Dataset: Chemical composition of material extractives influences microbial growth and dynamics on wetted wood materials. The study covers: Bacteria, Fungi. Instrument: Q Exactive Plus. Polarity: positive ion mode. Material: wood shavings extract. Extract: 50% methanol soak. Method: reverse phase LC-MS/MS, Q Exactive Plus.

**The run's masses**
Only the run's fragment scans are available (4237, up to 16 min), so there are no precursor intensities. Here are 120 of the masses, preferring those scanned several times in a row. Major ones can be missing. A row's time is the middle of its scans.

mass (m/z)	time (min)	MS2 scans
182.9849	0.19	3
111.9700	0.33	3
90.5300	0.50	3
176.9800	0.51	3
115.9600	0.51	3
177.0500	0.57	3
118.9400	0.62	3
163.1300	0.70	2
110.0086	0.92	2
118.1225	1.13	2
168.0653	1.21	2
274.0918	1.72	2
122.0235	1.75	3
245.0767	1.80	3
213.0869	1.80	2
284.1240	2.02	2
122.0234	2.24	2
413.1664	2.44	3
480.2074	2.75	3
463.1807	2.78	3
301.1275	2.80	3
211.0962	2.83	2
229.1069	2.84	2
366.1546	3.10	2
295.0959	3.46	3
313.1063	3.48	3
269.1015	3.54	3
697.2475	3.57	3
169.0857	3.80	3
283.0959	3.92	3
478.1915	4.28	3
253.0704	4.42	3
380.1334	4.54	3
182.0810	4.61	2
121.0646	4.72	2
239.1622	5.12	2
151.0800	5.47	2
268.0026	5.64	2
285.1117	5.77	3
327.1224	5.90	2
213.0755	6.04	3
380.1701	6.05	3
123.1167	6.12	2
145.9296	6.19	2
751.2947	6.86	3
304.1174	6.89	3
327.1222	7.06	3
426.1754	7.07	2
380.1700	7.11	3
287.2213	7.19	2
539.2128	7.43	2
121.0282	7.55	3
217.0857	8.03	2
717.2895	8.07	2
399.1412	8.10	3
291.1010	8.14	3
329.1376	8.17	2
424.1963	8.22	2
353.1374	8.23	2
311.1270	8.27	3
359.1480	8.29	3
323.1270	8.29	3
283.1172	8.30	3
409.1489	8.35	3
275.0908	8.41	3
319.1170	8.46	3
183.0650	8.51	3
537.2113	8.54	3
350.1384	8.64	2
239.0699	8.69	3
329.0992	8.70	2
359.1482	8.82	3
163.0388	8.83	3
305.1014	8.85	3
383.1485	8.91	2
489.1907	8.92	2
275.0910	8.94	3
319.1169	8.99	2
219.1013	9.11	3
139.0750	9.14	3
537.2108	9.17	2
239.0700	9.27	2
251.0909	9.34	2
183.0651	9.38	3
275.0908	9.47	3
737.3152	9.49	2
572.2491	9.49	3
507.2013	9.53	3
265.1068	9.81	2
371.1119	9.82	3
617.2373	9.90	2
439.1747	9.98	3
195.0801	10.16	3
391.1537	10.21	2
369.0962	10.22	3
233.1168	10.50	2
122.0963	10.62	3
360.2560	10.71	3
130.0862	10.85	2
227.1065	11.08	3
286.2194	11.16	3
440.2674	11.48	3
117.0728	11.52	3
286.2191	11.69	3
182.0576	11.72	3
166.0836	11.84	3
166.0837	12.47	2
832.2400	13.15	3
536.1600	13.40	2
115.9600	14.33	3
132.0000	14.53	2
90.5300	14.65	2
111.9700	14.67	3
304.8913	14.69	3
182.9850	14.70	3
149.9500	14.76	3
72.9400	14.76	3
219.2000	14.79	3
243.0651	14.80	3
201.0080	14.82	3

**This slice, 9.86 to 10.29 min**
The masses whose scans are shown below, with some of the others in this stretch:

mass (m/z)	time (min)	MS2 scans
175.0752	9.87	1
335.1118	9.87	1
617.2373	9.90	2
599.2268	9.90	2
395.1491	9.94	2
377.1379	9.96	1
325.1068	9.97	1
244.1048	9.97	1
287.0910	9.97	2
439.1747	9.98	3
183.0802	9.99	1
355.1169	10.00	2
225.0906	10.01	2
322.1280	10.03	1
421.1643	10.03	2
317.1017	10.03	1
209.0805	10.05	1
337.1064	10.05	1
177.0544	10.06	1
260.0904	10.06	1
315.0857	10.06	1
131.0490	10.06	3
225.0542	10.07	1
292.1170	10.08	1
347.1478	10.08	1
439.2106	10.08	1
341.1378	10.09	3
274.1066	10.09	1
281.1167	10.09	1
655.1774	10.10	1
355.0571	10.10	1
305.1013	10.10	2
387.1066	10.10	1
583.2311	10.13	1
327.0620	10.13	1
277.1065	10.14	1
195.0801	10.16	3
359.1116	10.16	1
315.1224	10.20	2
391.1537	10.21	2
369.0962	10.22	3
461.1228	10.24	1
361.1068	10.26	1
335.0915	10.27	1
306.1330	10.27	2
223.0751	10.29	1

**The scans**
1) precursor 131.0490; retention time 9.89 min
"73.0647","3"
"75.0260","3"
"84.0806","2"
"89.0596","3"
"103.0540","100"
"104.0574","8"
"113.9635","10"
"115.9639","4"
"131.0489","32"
Composition C9H7O+; not identified further. Confidence 0.99.
Chance of each structure for C9H8O2 [M+H-H2O]+: Cinnamic acid, O=C(O)C=Cc1ccccc1 36% | none of these 64%

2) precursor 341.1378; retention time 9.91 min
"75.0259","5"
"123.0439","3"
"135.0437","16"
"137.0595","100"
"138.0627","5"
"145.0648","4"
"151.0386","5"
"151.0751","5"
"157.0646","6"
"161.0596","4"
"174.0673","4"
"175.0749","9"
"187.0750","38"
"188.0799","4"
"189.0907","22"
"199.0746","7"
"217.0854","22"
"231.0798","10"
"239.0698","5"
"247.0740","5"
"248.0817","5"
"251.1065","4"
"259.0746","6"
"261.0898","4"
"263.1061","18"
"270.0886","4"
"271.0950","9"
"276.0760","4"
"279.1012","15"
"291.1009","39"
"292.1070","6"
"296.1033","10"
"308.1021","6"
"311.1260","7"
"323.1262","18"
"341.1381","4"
Composition C20H21O5+; not identified further. Confidence 1.00.

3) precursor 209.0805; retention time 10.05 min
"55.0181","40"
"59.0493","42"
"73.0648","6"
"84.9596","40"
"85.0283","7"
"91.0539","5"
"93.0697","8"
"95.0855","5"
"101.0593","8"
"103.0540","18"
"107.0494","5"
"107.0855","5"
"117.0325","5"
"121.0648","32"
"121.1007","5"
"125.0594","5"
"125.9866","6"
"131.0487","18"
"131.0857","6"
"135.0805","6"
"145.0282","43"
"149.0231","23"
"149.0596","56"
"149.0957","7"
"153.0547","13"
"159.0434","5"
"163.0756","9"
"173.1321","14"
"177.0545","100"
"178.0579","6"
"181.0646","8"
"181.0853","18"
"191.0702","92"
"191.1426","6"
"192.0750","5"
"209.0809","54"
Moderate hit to Sinapaldehyde, COc1cc(C=CC=O)cc(OC)c1O; C11H12O4 as [M+H]+. The formula is firmer than the structure. Class: Benzenoids > Phenols.

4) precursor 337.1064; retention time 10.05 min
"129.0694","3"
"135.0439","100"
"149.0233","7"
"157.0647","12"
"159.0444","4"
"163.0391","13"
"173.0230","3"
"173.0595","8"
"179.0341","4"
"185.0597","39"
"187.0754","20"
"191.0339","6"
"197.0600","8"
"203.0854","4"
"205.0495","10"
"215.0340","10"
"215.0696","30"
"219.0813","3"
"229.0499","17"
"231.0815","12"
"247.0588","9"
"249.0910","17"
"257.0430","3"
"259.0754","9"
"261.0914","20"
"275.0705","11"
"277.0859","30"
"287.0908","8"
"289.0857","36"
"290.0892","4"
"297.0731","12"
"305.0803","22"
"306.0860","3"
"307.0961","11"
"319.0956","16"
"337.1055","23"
Composition C20H17O5+; not identified further. Confidence 1.00.

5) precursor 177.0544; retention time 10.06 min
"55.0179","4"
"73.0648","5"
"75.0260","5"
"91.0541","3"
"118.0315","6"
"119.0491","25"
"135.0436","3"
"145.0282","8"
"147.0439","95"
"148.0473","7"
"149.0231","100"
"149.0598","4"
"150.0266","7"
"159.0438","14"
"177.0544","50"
Composition C10H9O3+; not identified further. May be an in-source fragment. Confidence 0.99.

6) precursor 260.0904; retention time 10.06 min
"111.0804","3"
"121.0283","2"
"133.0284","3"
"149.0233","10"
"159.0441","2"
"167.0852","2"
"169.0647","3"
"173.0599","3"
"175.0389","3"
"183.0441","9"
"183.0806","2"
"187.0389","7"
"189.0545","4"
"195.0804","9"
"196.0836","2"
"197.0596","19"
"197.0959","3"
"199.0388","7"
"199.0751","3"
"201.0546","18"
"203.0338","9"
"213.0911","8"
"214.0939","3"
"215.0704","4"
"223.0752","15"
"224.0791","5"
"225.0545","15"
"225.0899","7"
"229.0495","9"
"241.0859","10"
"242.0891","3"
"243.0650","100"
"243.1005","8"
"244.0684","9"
Losses from the precursor: NH3 to 243.0650, H2O + NH3 to 225.0545. Ion formula probably C14H14NO4+. Confidence 0.60.

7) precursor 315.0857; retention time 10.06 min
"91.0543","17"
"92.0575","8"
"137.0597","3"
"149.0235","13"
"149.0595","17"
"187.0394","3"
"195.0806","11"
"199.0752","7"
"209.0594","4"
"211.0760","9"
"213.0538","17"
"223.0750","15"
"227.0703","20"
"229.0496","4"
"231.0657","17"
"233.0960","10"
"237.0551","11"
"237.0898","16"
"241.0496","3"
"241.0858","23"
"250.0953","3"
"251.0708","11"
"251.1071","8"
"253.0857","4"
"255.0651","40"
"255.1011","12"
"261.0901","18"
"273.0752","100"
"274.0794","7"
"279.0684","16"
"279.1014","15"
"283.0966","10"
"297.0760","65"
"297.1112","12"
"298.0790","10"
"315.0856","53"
Likely formula C17H14O6 ([M+H]+, ion C17H15O6+). Confidence 0.83.

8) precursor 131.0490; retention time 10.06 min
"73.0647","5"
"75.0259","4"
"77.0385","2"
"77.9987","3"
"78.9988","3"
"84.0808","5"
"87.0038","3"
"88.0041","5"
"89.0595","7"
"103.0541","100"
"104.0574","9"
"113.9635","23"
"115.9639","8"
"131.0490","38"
Composition C9H7O+; not identified further. Confidence 0.99.

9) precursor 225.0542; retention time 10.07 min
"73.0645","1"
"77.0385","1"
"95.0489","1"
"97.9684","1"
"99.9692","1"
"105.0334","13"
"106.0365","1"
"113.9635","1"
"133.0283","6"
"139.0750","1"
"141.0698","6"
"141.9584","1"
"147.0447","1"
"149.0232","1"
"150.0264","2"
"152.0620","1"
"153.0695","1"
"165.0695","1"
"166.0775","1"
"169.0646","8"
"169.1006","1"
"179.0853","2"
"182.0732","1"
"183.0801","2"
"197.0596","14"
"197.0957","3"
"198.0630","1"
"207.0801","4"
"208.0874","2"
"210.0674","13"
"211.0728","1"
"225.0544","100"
Losses from the precursor: CO to 197.0596. Likely formula C14H8O3 ([M+H]+, ion C14H9O3+). Confidence 0.89.
Chance of each structure for C14H8O3 [M+H]+: 1-Hydroxyanthraquinone, O=C1c2ccccc2C(=O)c2c(O)cccc21 24% | 3H-phenanthrene-4,9,10-trione, O=C1CC=CC2=C1c1ccccc1C(=O)C2=O 4% | none of these 72%

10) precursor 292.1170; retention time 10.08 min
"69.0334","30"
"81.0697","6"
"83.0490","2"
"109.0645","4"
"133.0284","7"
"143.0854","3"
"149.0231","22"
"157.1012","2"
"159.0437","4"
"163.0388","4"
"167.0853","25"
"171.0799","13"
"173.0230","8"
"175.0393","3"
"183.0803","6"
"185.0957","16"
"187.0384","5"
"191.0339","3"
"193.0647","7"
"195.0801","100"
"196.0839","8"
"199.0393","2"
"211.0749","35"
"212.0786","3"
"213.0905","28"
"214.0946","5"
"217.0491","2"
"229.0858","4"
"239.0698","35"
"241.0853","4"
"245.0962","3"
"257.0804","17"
Losses from the precursor: H2O + NH3 to 257.0804. Ion formula probably C15H18NO5+. Confidence 0.90.

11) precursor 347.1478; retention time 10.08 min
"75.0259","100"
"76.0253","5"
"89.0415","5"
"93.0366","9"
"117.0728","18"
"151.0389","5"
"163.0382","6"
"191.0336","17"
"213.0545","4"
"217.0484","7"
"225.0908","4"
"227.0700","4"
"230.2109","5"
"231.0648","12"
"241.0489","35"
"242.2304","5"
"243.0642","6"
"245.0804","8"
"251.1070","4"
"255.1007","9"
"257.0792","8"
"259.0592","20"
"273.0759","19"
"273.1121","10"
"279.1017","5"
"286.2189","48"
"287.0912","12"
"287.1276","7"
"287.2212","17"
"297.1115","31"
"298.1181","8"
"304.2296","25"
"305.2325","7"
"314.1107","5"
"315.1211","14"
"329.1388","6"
Losses from the precursor: CH4O to 315.1211. Ion formula probably C19H23O6+. Some main peaks are unassigned, so the spectrum may be mixed.

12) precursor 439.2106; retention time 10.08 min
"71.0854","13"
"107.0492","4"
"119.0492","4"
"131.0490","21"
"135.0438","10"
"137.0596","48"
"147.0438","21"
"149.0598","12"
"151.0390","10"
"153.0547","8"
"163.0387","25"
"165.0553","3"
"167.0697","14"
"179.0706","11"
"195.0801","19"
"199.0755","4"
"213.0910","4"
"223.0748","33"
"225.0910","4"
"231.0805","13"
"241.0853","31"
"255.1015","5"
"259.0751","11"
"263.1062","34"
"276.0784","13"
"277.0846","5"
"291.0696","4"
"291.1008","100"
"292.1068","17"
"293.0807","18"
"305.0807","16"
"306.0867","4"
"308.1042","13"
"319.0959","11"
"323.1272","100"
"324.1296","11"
Small ions: 71.0854 C5H11+. Ranked ion formulas (unconfirmed): C26H31O6+, score 0.58.

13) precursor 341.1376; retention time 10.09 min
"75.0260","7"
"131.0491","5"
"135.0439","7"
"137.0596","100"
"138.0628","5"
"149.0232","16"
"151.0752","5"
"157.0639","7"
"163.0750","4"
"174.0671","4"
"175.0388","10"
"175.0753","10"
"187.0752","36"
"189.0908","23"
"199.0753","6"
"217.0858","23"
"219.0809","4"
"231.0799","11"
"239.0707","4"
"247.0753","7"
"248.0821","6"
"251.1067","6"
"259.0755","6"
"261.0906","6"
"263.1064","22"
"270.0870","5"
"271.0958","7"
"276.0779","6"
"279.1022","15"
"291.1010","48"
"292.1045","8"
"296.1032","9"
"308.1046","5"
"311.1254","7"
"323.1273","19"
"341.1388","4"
Composition C20H21O5+; not identified further. Confidence 1.00.

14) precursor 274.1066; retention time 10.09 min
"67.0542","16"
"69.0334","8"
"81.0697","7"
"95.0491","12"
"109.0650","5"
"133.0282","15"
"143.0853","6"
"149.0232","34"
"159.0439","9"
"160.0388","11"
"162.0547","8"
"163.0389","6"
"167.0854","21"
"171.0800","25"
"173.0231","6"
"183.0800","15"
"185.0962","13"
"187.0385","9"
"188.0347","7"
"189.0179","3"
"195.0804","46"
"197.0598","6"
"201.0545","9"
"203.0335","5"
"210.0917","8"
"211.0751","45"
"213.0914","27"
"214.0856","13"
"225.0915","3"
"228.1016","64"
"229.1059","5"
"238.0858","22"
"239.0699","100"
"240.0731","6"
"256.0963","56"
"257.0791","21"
Likely formula C15H15NO4 ([M+H]+, ion C15H16NO4+). Confidence 0.83.

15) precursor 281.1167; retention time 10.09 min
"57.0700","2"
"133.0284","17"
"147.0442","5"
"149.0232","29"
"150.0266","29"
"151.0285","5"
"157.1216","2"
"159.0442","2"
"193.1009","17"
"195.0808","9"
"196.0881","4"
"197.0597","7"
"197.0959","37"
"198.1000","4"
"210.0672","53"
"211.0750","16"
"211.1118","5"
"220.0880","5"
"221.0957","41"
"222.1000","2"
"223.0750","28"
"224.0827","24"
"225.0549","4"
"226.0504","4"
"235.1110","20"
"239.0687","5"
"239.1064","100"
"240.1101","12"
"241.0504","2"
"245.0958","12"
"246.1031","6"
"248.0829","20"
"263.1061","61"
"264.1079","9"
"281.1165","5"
Losses from the precursor: H2O to 263.1061, C2H2O to 239.1064, CH2O2 to 235.1110, C2H4O2 to 221.0957. Likely formula C18H16O3 ([M+H]+, ion C18H17O3+). Confidence 0.83.

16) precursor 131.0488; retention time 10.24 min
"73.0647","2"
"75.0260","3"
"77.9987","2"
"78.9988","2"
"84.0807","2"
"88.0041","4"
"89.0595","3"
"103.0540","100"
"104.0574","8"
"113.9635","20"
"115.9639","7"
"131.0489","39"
Composition C9H7O+; not identified further. Confidence 0.99.
Chance of each structure for C9H8O2 [M+H-H2O]+: Cinnamic acid, O=C(O)C=Cc1ccccc1 36% | none of these 64%

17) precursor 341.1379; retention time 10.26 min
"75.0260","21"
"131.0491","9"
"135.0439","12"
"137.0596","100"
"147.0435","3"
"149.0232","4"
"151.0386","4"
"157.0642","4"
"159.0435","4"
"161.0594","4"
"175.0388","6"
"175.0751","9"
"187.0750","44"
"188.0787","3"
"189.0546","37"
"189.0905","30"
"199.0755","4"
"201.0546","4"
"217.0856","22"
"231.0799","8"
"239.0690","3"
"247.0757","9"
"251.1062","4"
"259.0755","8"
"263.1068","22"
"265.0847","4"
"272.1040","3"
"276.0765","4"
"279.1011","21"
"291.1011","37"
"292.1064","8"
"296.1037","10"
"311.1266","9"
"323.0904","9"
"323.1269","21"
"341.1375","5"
Composition C20H21O5+; not identified further. Confidence 1.00.

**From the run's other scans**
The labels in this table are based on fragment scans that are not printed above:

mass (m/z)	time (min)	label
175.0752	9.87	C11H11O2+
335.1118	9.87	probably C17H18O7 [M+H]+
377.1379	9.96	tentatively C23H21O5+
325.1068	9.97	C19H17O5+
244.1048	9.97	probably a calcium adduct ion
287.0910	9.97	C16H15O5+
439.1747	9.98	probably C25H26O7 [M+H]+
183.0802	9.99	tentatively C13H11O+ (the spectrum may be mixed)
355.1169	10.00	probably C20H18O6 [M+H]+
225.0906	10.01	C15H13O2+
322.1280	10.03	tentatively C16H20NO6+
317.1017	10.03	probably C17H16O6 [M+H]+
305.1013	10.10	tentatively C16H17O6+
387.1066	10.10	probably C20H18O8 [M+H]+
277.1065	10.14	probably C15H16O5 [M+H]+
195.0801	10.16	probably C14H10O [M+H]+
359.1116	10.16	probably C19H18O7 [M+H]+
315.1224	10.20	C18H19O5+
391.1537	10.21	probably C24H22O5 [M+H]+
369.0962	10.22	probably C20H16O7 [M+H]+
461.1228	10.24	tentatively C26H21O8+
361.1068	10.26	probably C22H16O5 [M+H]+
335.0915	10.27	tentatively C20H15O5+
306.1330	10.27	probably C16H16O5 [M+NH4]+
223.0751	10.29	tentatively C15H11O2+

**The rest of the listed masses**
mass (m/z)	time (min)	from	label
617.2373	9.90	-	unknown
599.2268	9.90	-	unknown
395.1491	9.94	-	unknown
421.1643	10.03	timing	probably [M+H-H2O]+ of the molecule that gives 439.1747 (C25H26O7)
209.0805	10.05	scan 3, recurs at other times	tentatively Sinapaldehyde or an isomer, C11H12O4 [M+H]+ (perhaps background, or a peak's tail)
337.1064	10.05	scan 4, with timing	probably [M+H-H2O]+ of the molecule that gives 355.1169 (C20H18O6)
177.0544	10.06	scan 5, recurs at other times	C10H9O3+ (perhaps background, or a peak's tail)
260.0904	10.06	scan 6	tentatively C14H14NO4+
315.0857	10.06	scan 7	probably C17H14O6 [M+H]+
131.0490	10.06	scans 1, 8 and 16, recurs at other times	C9H7O+ (perhaps background, or a peak's tail)
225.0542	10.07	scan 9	probably C14H8O3 [M+H]+
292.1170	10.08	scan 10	tentatively C15H18NO5+
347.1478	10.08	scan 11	tentatively C19H23O6+ (the spectrum may be mixed)
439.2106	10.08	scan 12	unknown
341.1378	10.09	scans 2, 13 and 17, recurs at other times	C20H21O5+ (perhaps background, or a peak's tail)
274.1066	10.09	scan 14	probably C15H15NO4 [M+H]+
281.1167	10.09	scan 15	probably C18H16O3 [M+H]+
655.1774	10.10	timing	probably [2M+Na]+ of the molecule that gives 317.1017 (C17H16O6)
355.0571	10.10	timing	probably [M+K]+ of the molecule that gives 317.1017 (C17H16O6)
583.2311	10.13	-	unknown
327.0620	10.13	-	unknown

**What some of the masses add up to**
- At 9.98 min, 2 masses probably come from one molecule, C25H26O7: 439.1747 [M+H]+ and 421.1643 [M+H-H2O]+.
- At 10.00 min, 2 masses probably come from one molecule, C20H18O6: 355.1169 [M+H]+ and 337.1064 [M+H-H2O]+.
- At 10.03 min, 3 masses probably come from one molecule, C17H16O6: 317.1017 [M+H]+, 355.0571 [M+K]+ and 655.1774 [2M+Na]+.